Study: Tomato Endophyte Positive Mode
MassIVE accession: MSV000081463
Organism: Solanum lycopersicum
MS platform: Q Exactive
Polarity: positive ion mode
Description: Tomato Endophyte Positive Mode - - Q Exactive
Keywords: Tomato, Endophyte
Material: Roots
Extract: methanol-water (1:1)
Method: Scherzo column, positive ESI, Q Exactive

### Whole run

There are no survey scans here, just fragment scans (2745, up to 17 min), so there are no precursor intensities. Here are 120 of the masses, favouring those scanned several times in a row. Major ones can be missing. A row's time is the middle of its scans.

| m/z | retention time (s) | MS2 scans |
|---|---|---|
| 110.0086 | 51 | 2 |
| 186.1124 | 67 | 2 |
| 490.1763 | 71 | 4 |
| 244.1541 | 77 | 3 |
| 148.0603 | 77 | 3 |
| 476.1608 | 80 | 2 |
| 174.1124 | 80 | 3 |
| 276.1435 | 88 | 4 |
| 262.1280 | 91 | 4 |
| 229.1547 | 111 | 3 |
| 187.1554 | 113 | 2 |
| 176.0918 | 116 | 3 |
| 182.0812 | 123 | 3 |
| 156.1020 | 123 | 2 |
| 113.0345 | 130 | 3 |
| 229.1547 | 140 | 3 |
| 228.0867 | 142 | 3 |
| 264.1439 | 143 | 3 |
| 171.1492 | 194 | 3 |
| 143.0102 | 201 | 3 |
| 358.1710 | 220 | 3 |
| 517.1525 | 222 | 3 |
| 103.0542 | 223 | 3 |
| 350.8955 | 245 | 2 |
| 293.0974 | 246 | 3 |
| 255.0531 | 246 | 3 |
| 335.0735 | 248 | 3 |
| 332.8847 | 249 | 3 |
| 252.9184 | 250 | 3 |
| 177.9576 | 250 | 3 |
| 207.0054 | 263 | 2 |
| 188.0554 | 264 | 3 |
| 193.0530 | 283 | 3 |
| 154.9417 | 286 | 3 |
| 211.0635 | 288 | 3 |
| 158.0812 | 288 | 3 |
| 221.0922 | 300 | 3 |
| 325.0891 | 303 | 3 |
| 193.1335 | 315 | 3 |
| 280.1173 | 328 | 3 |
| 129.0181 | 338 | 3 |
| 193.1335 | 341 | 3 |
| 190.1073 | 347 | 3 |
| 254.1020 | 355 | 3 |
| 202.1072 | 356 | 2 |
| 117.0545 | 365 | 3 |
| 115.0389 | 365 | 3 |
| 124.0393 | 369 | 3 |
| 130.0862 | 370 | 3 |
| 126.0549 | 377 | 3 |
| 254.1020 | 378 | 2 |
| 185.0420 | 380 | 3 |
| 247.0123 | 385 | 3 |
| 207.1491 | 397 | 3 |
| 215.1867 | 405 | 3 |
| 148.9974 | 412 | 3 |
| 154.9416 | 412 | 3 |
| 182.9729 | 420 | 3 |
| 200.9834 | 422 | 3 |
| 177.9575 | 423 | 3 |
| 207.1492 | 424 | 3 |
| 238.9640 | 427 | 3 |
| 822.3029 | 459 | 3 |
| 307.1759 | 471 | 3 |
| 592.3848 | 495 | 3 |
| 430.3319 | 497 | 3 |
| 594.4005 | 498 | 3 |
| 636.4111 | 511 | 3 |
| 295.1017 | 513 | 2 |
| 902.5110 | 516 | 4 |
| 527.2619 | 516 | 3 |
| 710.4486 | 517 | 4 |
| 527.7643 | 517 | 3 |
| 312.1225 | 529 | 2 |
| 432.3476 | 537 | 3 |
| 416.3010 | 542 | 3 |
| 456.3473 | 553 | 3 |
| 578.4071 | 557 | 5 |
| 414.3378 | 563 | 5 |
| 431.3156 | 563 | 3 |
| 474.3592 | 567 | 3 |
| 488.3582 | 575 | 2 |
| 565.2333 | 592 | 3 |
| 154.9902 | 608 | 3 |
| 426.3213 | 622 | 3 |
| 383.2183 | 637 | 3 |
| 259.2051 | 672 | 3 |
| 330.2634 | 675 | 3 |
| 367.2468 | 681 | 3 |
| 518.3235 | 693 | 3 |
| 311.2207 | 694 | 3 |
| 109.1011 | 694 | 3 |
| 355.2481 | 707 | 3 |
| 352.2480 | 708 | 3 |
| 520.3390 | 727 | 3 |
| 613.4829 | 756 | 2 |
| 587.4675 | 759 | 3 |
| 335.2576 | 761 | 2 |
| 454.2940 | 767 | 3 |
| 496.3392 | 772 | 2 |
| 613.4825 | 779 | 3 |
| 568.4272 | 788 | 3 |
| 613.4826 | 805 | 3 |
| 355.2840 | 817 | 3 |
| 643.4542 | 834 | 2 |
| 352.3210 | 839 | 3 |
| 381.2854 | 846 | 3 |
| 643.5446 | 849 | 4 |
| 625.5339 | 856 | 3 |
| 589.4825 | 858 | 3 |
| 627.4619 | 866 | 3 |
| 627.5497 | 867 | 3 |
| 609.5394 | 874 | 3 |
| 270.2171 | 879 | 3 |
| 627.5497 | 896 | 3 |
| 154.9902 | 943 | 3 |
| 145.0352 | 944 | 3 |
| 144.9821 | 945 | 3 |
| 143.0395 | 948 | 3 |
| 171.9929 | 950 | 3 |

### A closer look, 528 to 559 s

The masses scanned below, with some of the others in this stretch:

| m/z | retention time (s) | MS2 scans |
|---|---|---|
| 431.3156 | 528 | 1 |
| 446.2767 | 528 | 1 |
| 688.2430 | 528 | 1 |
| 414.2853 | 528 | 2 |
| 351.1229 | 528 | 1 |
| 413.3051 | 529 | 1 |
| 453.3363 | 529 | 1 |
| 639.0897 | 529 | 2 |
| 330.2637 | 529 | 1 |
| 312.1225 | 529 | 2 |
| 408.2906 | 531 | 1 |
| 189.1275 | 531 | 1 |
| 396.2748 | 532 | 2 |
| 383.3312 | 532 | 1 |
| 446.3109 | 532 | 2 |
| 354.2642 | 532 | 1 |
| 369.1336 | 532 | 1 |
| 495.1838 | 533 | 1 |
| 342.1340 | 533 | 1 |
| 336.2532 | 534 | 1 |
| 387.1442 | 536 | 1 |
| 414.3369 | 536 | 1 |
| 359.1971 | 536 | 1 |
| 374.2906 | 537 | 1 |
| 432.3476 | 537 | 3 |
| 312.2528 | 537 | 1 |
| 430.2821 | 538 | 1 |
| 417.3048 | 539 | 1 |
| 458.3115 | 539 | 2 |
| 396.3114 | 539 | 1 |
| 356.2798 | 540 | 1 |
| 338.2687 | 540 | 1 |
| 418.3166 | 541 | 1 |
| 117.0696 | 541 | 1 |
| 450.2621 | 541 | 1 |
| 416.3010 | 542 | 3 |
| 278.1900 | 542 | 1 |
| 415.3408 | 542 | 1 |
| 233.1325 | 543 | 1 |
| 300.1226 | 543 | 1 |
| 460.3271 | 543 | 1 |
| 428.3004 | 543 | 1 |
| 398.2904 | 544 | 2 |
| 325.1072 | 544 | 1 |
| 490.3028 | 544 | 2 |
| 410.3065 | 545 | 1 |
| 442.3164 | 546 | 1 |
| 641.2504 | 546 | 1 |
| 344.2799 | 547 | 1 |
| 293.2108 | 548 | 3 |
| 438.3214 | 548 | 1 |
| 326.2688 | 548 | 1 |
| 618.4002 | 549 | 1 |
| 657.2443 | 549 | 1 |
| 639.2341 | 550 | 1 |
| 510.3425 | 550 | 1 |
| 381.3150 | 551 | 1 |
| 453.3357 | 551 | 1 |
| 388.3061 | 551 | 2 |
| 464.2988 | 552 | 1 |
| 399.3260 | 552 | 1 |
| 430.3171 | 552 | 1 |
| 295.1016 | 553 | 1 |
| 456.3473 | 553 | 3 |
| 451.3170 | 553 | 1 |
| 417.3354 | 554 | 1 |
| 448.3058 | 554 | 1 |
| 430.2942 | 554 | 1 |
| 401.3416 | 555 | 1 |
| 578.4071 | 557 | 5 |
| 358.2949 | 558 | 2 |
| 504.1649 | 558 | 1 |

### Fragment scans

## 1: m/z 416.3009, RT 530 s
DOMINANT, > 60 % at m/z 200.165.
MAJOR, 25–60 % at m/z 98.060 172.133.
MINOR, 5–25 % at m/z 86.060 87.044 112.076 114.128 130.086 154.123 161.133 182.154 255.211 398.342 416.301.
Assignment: Ion C22H42NO6+, likely [M+H]+ of C22H41NO6; structure open. This scan alone may not settle the call. Estimated probability 0.71.
Peak assignments: 416.301: precursor; 255.211: C19H27+; 200.165: C11H22NO2+; 182.154: C11H20NO+; 172.133: C9H18NO2+; 161.133: C12H17+; 154.123: C9H16NO+; 130.086: C6H12NO2+; 114.128: C7H16N+; 112.076: C6H10NO+; 98.060: C5H8NO+; 87.044: C4H7O2+; 86.060: C4H8NO+

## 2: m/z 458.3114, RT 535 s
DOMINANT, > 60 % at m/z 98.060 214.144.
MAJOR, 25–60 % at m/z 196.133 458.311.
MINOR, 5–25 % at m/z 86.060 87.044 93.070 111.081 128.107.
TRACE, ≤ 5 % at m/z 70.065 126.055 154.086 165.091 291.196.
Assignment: Best ion formula, uncertain: C24H44NO7+. This scan alone may not settle the call. Estimated probability 0.88.
Peak assignments: 458.311: precursor; 214.144: C11H20NO3+; 196.133: C11H18NO2+; 128.107: C7H14NO+; 126.055: C6H8NO2+; 111.081: C7H11O+; 98.060: C5H8NO+; 93.070: C7H9+; 87.044: C4H7O2+; 86.060: C4H8NO+; 70.065: C4H8N+

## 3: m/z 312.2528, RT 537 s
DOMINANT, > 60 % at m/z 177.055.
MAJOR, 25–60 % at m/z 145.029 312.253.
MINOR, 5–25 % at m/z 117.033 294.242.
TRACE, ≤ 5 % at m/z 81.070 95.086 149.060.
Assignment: Composition C18H34NO3+; not identified further. This scan alone may not settle the call. Some main peaks are unassigned, so the spectrum may be mixed.

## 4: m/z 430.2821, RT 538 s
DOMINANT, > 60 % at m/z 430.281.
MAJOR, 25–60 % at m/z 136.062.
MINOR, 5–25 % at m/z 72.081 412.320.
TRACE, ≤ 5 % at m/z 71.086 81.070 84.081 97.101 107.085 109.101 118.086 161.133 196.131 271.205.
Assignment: Best ion formula, uncertain: C22H40NO7+. This scan alone may not settle the call.

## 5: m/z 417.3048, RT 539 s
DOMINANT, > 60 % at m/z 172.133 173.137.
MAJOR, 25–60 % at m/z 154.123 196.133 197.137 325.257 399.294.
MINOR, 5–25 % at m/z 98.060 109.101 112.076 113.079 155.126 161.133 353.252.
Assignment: Mass differences fit H2O to 399.294. By mass alone: 172.133 C9H18NO2+, 161.133 C12H17+, 154.123 C9H16NO+, 112.076 C6H10NO+, 109.101 C8H13+, 98.060 C5H8NO+.

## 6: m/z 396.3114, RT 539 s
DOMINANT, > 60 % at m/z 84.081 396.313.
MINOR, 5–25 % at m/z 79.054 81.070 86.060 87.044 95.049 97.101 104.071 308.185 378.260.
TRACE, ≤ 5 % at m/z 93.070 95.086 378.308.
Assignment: Ranked ion formulas (unconfirmed): C23H42NO4+ 0.59. If C23H42NO4+: peaks explained: 104.071 C4H10NO2+, 97.101 C7H13+, 95.086 C7H11+, 95.049 C6H7O+, 93.070 C7H9+, 87.044 C4H7O2+, 86.060 C4H8NO+, 84.081 C5H10N+, 81.070 C6H9+, 79.054 C6H7+.

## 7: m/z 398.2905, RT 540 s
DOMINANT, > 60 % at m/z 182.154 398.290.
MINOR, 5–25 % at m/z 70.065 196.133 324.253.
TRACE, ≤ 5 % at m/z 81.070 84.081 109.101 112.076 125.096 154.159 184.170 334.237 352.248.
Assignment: Elutes with scan 1, and the two masses fit one molecule, C22H41NO6, as [M+H]+ there and [M+H-H2O]+ here. The ion is then C22H40NO5+.
Peak assignments: 398.290: precursor; 352.248: C20H34NO4+ (C2H6O lost); 334.237: C20H32NO3+; 324.253: C19H34NO3+ (C3H6O2 lost); 196.133: C11H18NO2+; 184.170: C11H22NO+; 182.154: C11H20NO+; 109.101: C8H13+; 70.065: C4H8N+

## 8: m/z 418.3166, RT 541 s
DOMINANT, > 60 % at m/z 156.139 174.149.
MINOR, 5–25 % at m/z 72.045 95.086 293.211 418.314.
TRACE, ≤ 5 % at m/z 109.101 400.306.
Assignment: Level 4: C22H43NO6 | [M+H]+.
Peak assignments: 418.314: precursor; 174.149: C9H20NO2+; 156.139: C9H18NO+; 95.086: C7H11+; 72.045: C3H6NO+

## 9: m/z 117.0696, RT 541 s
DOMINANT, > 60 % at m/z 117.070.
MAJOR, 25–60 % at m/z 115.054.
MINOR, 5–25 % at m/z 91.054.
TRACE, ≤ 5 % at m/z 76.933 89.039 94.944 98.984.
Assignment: Composition C9H9+; not identified further.

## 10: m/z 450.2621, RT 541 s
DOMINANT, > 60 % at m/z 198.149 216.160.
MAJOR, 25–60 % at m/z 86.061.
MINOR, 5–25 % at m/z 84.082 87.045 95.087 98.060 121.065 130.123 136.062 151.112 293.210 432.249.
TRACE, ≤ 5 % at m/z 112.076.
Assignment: By mass alone: 151.112 C10H15O+, 136.062 C5H6N5+, 130.123 C7H16NO+, 121.065 C8H9O+, 98.060 C5H8NO+.

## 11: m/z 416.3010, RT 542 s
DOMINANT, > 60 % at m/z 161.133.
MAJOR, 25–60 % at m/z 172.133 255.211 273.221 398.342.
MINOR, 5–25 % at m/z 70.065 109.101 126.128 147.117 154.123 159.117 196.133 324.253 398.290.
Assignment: Best ion formula, uncertain: C22H42NO6+. This ion alone may not settle the call. Estimated probability 0.75.
Peak assignments: 398.290: C22H40NO5+ (H2O lost); 324.253: C19H34NO3+ (C3H8O3 lost); 273.221: C19H29O+; 255.211: C19H27+; 196.133: C11H18NO2+; 172.133: C9H18NO2+; 161.133: C12H17+; 159.117: C12H15+; 154.123: C9H16NO+; 147.117: C11H15+; 126.128: C8H16N+; 109.101: C8H13+; 70.065: C4H8N+

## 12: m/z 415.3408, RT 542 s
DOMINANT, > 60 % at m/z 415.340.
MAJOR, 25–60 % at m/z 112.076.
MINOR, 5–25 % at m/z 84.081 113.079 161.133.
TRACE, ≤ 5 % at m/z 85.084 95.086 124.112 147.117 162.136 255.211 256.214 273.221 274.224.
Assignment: Best ion formula, uncertain: C27H44NO2+. What was isolated is the M+1 isotope of that ion. Estimated probability 0.89.

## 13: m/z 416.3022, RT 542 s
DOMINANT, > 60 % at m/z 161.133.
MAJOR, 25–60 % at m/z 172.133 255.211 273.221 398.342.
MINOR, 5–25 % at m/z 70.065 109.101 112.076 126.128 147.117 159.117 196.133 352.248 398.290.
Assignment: Mass differences fit H2O to 398.290. By mass alone: 172.133 C9H18NO2+, 161.133 C12H17+, 159.117 C12H15+, 147.117 C11H15+, 126.128 C8H16N+, 112.076 C6H10NO+, 109.101 C8H13+, 70.065 C4H8N+.

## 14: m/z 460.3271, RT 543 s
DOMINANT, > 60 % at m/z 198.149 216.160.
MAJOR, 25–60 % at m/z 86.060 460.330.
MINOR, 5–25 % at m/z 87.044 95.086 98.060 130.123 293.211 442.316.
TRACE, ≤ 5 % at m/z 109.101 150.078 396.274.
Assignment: Best ion formula, uncertain: C24H46NO7+. Estimated probability 0.89.
Peak assignments: 460.330: precursor; 442.316: C24H44NO6+ (H2O lost); 216.160: C11H22NO3+; 198.149: C11H20NO2+; 130.123: C7H16NO+; 109.101: C8H13+; 98.060: C5H8NO+; 95.086: C7H11+; 87.044: C4H7O2+; 86.060: C4H8NO+

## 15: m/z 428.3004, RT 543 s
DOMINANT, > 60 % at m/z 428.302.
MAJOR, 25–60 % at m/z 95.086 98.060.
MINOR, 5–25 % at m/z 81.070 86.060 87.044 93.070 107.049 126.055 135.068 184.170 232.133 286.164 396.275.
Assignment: Best ion formula, uncertain: C23H42NO6+. This ion alone may not settle the call. Estimated probability 0.53.
Peak assignments: 428.302: precursor; 396.275: C22H38NO5+ (CH4O lost); 286.164: C14H24NO5+; 232.133: C14H18NO2+; 184.170: C11H22NO+; 135.068: C8H9NO+•; 126.055: C6H8NO2+; 107.049: C7H7O+; 98.060: C5H8NO+; 95.086: C7H11+; 93.070: C7H9+; 87.044: C4H7O2+; 86.060: C4H8NO+; 81.070: C6H9+

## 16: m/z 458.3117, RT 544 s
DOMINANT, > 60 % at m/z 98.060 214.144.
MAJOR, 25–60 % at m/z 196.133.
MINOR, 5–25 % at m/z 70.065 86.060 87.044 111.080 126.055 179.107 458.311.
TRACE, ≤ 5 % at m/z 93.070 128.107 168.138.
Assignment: Composition C24H44NO7+; not identified further. This scan alone may not settle the call. Estimated probability 0.91.
Peak assignments: 458.311: precursor; 214.144: C11H20NO3+; 196.133: C11H18NO2+; 179.107: C11H15O2+; 126.055: C6H8NO2+; 111.080: C7H11O+; 98.060: C5H8NO+; 87.044: C4H7O2+; 86.060: C4H8NO+; 70.065: C4H8N+

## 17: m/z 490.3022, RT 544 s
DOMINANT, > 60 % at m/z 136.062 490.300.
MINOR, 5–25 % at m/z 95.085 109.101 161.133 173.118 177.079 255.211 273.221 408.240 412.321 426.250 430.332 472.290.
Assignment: Ion C25H40N5O5+, likely [M+H]+ of C25H39N5O5; structure open. This scan alone may not settle the call. Estimated probability 0.73.
Peak assignments: 490.300: precursor; 472.290: C25H38N5O4+ (H2O lost); 426.250: C23H32N5O3+; 408.240: C23H30N5O2+; 273.221: C19H29O+; 255.211: C19H27+; 177.079: C10H11NO2+•; 173.118: C9H17O3+; 161.133: C12H17+; 136.062: C5H6N5+; 109.101: C8H13+; 95.085: C7H11+

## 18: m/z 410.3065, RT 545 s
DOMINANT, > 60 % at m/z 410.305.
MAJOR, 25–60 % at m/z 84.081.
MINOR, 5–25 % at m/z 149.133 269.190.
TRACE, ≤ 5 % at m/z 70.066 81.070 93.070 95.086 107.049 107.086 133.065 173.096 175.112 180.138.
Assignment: Ranked ion formulas (unconfirmed): C27H40NO2+ 0.88. If C27H40NO2+: fragments: 269.190 C19H25O+, 180.138 C11H18NO+, 175.112 C12H15O+, 173.096 C12H13O+, 149.133 C11H17+, 133.065 C9H9O+, 107.086 C8H11+, 107.049 C7H7O+, 95.086 C7H11+, 93.070 C7H9+, 84.081 C5H10N+, 81.070 C6H9+, 70.066 C4H8N+.

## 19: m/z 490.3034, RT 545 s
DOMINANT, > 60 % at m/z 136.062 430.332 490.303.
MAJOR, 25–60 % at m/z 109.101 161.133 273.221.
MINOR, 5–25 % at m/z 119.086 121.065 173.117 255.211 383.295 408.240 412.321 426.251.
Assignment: Ion C25H40N5O5+, likely [M+H]+ of C25H39N5O5; structure open. This scan alone may not settle the call. Estimated probability 0.73.
Peak assignments: 490.303: precursor; 426.251: C23H32N5O3+; 408.240: C23H30N5O2+; 383.295: C24H37N3O+•; 273.221: C19H29O+; 255.211: C19H27+; 173.117: C9H17O3+; 161.133: C12H17+; 136.062: C5H6N5+; 121.065: C8H9O+; 119.086: C9H11+; 109.101: C8H13+

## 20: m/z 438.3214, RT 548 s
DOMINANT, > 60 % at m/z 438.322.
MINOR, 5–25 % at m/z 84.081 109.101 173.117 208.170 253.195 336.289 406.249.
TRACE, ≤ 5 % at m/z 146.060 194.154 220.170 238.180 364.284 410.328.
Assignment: Best ion formula, uncertain: C25H44NO5+. Estimated probability 0.57.
Peak assignments: 438.322: precursor; 410.328: C24H44NO4+ (CO lost); 364.284: C22H38NO3+ (C3H6O2 lost); 336.289: C21H38NO2+; 238.180: C14H24NO2+; 220.170: C14H22NO+; 208.170: C13H22NO+; 194.154: C12H20NO+; 173.117: C9H17O3+; 146.060: C9H8NO+; 109.101: C8H13+; 84.081: C5H10N+

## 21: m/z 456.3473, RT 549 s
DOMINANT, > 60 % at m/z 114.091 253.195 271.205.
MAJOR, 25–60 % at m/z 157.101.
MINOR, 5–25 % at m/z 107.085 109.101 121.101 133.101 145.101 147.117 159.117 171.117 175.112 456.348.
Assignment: Tentatively N-Acetylsolasodine, CC(=O)N1CC(C)CCC12OC1CC3C4CC=C5CC(O)CCC5(C)C4CCC3(C)C1C2C (C29H45NO3, [M+H]+). Estimated probability 0.56. Likely class: Steroids and steroid derivatives.
Peak assignments: 456.348: precursor; 271.205: C19H27O+; 253.195: C19H25+; 175.112: C12H15O+; 171.117: C13H15+; 159.117: C12H15+; 157.101: C12H13+; 147.117: C11H15+; 145.101: C11H13+; 133.101: C10H13+; 121.101: C9H13+; 114.091: C6H12NO+; 109.101: C8H13+; 107.085: C8H11+
Candidates for C29H45NO3 [M+H]+, with the chance of each: N-Acetylsolasodine, CC(=O)N1CC(C)CCC12OC1CC3C4CC=C5CC(O)CCC5(C)C4CCC3(C)C1C2C, p=56%; CC(=O)NCC(C)CCC1=C(C)C2C(CC3C4CC=C5CC(O)CCC5(C)C4CCC32C)O1, p=5%; something else, p=39%

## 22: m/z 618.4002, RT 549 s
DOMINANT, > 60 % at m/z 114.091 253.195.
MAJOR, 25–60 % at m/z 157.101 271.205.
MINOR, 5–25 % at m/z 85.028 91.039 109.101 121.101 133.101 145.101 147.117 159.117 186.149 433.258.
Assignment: Ion C35H56NO8+, likely [M+H]+ of C35H55NO8; structure open. Estimated probability 0.98. Likely class: Steroids and steroid derivatives.
Peak assignments: 433.258: C25H37O6+; 271.205: C19H27O+; 253.195: C19H25+; 186.149: C10H20NO2+; 159.117: C12H15+; 157.101: C12H13+; 147.117: C11H15+; 145.101: C11H13+; 133.101: C10H13+; 121.101: C9H13+; 114.091: C6H12NO+; 109.101: C8H13+; 91.039: C3H7O3+; 85.028: C4H5O2+
Candidates for C35H55NO8 [M+H]+, with the chance of each: CC(=O)N1CC(C)CCC12OC1CC3C4CC=C5CC(OC6OC(CO)C(O)C(O)C6O)CCC5(C)C4CCC3(C)C1C2C (in silico), p=21%; something else, p=79%

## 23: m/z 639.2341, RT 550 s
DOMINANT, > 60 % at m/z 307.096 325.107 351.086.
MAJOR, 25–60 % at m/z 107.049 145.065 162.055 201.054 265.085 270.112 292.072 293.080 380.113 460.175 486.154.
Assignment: Ion C36H35N2O9+, likely [M+H]+ of C36H34N2O9; structure open. Estimated probability 0.80.
Peak assignments: 486.154: C28H24NO7+; 460.175: C27H26NO6+; 380.113: C21H18NO6+; 351.086: C20H15O6+; 325.107: C19H17O5+; 307.096: C19H15O4+; 293.080: C18H13O4+; 292.072: C18H12O4+•; 270.112: C16H16NO3+; 265.085: C17H13O3+; 201.054: C12H9O3+; 162.055: C9H8NO2+; 145.065: C10H9O+; 107.049: C7H7O+
Candidates for C36H34N2O9 [M+H]+, with the chance of each: COc1cc(C2Oc3c(OC)cc(C=CC(=O)NC=Cc4ccc(O)cc4)cc3C2C(=O)NCC(O)c2ccc(O)cc2)ccc1O (in silico), p=15%; something else, p=85%

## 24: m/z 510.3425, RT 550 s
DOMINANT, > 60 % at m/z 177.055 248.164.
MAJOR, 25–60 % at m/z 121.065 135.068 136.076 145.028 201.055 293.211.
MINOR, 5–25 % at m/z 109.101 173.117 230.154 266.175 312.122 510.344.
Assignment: Composition C28H48NO7+; not identified further. Estimated probability 0.92.
Peak assignments: 510.344: precursor; 293.211: C18H29O3+; 266.175: C15H24NO3+; 248.164: C15H22NO2+; 230.154: C15H20NO+; 201.055: C12H9O3+; 177.055: C10H9O3+; 173.117: C9H17O3+; 145.028: C9H5O2+; 136.076: C8H10NO+; 135.068: C8H9NO+•; 121.065: C8H9O+; 109.101: C8H13+

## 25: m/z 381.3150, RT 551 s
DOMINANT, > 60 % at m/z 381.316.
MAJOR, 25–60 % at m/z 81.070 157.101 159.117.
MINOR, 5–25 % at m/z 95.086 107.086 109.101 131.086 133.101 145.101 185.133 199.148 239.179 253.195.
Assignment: Composition C27H41O+; not identified further. Estimated probability 1.00. Likely class: Steroids and steroid derivatives.
Peak assignments: 381.316: precursor; 253.195: C19H25+; 239.179: C18H23+; 199.148: C15H19+; 185.133: C14H17+; 159.117: C12H15+; 157.101: C12H13+; 145.101: C11H13+; 133.101: C10H13+; 131.086: C10H11+; 109.101: C8H13+; 107.086: C8H11+; 95.086: C7H11+; 81.070: C6H9+
Candidates, with the chance of each: Calcitriol, C=C1C(=CC=C2CCCC3(C)C2CCC3C(C)CCCC(C)(C)O)CC(O)CC1O as [M+H-2H2O]+, p=9%; CC(CCC(O)C(C)(C)O)C1CCC2C3=CC=C4CC(O)CCC4(C)C3CCC21C as [M+H-2H2O]+, p=7%; C=C(C)CC=CC(C)C1CCC2C3=CC=C4CC(O)CCC4(C)C3CCC21C as [M+H]+, p=7%; something else, p=77%

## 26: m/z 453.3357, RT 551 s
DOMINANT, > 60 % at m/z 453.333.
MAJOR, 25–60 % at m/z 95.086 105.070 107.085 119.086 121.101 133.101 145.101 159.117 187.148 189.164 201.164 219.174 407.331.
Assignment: Mass differences fit CH2O2 to 407.331. By mass alone: 159.117 C12H15+, 145.101 C11H13+, 133.101 C10H13+, 121.101 C9H13+, 119.086 C9H11+, 107.085 C8H11+, 105.070 C8H9+, 95.086 C7H11+.

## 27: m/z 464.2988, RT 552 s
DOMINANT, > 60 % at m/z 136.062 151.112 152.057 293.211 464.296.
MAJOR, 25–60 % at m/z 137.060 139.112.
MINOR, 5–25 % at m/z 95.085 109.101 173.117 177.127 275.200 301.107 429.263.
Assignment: Mass differences fit H2O + NH3 to 429.263. By mass alone: 173.117 C9H17O3+, 151.112 C10H15O+, 136.062 C5H6N5+, 109.101 C8H13+, 95.085 C7H11+.

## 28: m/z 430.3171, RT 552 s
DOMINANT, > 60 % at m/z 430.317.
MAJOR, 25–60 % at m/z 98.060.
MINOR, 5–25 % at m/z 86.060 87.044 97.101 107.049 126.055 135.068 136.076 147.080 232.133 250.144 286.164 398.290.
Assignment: Mass differences fit CH4O to 398.290. By mass alone: 126.055 C6H8NO2+, 98.060 C5H8NO+, 97.101 C7H13+, 87.044 C4H7O2+, 86.060 C4H8NO+. Ranked ion formulas (unconfirmed): C23H44NO6+ 0.38.

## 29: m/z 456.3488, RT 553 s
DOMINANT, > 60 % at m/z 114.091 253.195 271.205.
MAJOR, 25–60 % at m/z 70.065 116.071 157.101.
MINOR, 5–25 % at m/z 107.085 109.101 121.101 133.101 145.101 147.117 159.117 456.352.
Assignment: Tentatively N-Acetylsolasodine, CC(=O)N1CC(C)CCC12OC1CC3C4CC=C5CC(O)CCC5(C)C4CCC3(C)C1C2C (C29H45NO3, [M+H]+). Estimated probability 0.55. Likely class: Steroids and steroid derivatives.
Peak assignments: 456.352: precursor; 271.205: C19H27O+; 253.195: C19H25+; 159.117: C12H15+; 157.101: C12H13+; 147.117: C11H15+; 145.101: C11H13+; 133.101: C10H13+; 121.101: C9H13+; 116.071: C5H10NO2+; 114.091: C6H12NO+; 109.101: C8H13+; 107.085: C8H11+; 70.065: C4H8N+
Candidates for C29H45NO3 [M+H]+, with the chance of each: N-Acetylsolasodine, CC(=O)N1CC(C)CCC12OC1CC3C4CC=C5CC(O)CCC5(C)C4CCC3(C)C1C2C, p=55%; CC(=O)NCC(C)CCC1=C(C)C2C(CC3C4CC=C5CC(O)CCC5(C)C4CCC32C)O1, p=5%; something else, p=40%

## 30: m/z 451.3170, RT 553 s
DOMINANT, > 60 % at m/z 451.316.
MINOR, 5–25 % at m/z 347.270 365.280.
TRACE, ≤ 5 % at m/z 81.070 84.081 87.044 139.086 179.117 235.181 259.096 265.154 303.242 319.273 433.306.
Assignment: Best ion formula, uncertain: C25H43N2O5+. Estimated probability 0.75.
Peak assignments: 451.316: precursor; 433.306: C25H41N2O4+ (H2O lost); 365.280: C21H37N2O3+ (C4H6O2 lost); 347.270: C21H35N2O2+; 319.273: C20H35N2O+; 303.242: C19H31N2O+; 265.154: C14H21N2O3+; 235.181: C14H23N2O+; 179.117: C10H15N2O+; 139.086: C7H11N2O+; 87.044: C4H7O2+; 84.081: C5H10N+; 81.070: C6H9+

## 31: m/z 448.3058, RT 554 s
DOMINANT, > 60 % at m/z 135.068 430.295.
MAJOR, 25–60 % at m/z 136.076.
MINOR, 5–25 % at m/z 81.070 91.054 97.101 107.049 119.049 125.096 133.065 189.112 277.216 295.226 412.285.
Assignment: Composition C26H42NO5+; not identified further. Estimated probability 0.99.
Peak assignments: 430.295: C26H40NO4+ (H2O lost); 412.285: C26H38NO3+ (2 H2O lost); 295.226: C18H31O3+; 277.216: C18H29O2+; 189.112: C9H17O4+; 136.076: C8H10NO+; 135.068: C8H9NO+•; 133.065: C9H9O+; 125.096: C8H13O+; 119.049: C8H7O+; 107.049: C7H7O+; 97.101: C7H13+; 91.054: C7H7+; 81.070: C6H9+

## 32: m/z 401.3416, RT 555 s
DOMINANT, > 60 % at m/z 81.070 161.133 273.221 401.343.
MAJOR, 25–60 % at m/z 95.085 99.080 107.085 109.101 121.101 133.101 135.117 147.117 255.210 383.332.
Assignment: Composition C27H45O2+; not identified further. Estimated probability 1.00. Likely class: Steroids and steroid derivatives.
Peak assignments: 401.343: precursor; 383.332: C27H43O+ (H2O lost); 273.221: C19H29O+; 255.210: C19H27+; 161.133: C12H17+; 147.117: C11H15+; 135.117: C10H15+; 133.101: C10H13+; 121.101: C9H13+; 109.101: C8H13+; 107.085: C8H11+; 99.080: C6H11O+; 95.085: C7H11+; 81.070: C6H9+

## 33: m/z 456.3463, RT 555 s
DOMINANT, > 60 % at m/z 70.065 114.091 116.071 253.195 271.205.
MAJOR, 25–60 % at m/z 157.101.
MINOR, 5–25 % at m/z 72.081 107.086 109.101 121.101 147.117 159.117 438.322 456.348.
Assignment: Tentatively N-Acetylsolasodine, CC(=O)N1CC(C)CCC12OC1CC3C4CC=C5CC(O)CCC5(C)C4CCC3(C)C1C2C (C29H45NO3, [M+H]+). Estimated probability 0.53. Likely class: Steroids and steroid derivatives.
Peak assignments: 456.348: precursor; 271.205: C19H27O+; 253.195: C19H25+; 159.117: C12H15+; 157.101: C12H13+; 147.117: C11H15+; 121.101: C9H13+; 116.071: C5H10NO2+; 114.091: C6H12NO+; 109.101: C8H13+; 107.086: C8H11+; 72.081: C4H10N+; 70.065: C4H8N+
Candidates for C29H45NO3 [M+H]+, with the chance of each: N-Acetylsolasodine, CC(=O)N1CC(C)CCC12OC1CC3C4CC=C5CC(O)CCC5(C)C4CCC3(C)C1C2C, p=53%; CC(=O)NCC(C)CCC1=C(C)C2C(CC3C4CC=C5CC(O)CCC5(C)C4CCC32C)O1, p=5%; something else, p=42%

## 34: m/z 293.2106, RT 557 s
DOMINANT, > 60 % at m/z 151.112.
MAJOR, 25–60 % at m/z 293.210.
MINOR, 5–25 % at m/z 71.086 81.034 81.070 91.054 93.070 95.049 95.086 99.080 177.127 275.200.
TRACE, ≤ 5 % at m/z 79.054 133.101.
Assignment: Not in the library, but it fragments like FA 18:3;O offset by -2.0157 = -H2. Ion C18H29O3+, neutral C18H28O3. Treat the relationship as a lead only.
Peak assignments: 293.210: precursor; 275.200: C18H27O2+ (H2O lost); 177.127: C12H17O+; 151.112: C10H15O+; 133.101: C10H13+; 99.080: C6H11O+; 95.086: C7H11+; 95.049: C6H7O+; 93.070: C7H9+; 91.054: C7H7+; 81.070: C6H9+; 81.034: C5H5O+; 79.054: C6H7+; 71.086: C5H11+

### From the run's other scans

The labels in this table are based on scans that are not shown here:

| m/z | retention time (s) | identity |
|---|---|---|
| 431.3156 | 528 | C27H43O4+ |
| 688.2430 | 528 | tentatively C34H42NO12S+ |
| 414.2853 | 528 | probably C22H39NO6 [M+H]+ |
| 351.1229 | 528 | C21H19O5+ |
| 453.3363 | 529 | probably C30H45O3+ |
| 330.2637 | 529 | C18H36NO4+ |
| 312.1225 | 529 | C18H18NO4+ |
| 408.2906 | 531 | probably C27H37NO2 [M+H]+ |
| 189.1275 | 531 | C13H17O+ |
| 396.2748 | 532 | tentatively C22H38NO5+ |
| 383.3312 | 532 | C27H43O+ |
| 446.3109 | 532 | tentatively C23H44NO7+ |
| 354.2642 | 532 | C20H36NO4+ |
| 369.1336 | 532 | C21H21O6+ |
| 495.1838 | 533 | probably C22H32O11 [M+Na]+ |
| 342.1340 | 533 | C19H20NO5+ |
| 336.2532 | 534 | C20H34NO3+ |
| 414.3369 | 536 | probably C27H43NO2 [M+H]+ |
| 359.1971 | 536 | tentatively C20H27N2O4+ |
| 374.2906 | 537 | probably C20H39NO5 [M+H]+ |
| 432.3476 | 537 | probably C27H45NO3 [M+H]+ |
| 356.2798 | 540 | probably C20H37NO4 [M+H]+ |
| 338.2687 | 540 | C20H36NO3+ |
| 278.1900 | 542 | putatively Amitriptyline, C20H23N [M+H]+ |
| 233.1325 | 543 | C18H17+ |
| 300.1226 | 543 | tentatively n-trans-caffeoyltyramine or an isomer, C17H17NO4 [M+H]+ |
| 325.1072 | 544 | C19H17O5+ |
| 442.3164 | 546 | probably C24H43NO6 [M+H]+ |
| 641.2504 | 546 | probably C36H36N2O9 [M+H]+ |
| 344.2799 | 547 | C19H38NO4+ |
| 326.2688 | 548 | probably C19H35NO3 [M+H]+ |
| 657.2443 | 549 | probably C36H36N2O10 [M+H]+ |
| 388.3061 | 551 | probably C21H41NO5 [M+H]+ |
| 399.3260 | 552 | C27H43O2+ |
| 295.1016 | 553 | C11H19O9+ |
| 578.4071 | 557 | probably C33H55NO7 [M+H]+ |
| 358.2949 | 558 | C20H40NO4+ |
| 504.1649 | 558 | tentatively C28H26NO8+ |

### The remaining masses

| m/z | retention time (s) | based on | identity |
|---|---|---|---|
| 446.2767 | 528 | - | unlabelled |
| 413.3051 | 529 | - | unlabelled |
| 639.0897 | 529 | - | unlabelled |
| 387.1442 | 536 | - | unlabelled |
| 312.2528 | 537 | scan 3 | probably C18H34NO3+ (the spectrum may be mixed) |
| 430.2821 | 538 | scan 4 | tentatively C22H40NO7+ |
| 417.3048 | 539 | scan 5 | unlabelled |
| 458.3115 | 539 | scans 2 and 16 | tentatively C24H44NO7+ |
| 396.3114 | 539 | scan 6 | unlabelled |
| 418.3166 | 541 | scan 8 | probably C22H43NO6 [M+H]+ |
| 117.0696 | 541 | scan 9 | probably C9H9+ |
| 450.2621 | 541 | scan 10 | unlabelled |
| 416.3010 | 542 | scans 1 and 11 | probably C22H41NO6 [M+H]+ |
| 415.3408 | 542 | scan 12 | perhaps an isotope peak of C27H44NO2+ |
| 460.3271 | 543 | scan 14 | tentatively C24H46NO7+ |
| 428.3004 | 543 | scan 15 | tentatively C23H42NO6+ |
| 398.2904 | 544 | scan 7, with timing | probably [M+H-H2O]+ of the molecule that gives 416.3010 (C22H41NO6) |
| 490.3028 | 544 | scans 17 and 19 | probably C25H39N5O5 [M+H]+ |
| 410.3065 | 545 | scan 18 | unlabelled |
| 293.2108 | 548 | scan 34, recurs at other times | C18H29O3+ (perhaps background, or a peak's tail) |
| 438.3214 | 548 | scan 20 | tentatively C25H44NO5+ |
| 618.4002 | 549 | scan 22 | probably C35H55NO8 [M+H]+ |
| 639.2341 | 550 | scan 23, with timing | probably [M+H-H2O]+ of the molecule that gives 657.2443 (C36H36N2O10) |
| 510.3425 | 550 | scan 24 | C28H48NO7+ |
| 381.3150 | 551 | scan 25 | C27H41O+ |
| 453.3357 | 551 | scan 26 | unlabelled |
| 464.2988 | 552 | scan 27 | unlabelled |
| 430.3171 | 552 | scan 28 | unlabelled |
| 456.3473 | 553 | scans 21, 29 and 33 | tentatively N-Acetylsolasodine, C29H45NO3 [M+H]+ |
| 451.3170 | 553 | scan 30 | tentatively C25H43N2O5+ |
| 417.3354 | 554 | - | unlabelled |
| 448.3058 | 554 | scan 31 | C26H42NO5+ |
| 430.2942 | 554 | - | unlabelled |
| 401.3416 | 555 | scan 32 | C27H45O2+ |

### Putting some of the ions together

- At 542 s, 2 masses probably come from one molecule, C22H41NO6: 416.3010 [M+H]+ and 398.2904 [M+H-H2O]+.
- At 549 s, 2 masses probably come from one molecule, C36H36N2O10: 657.2443 [M+H]+ and 639.2341 [M+H-H2O]+.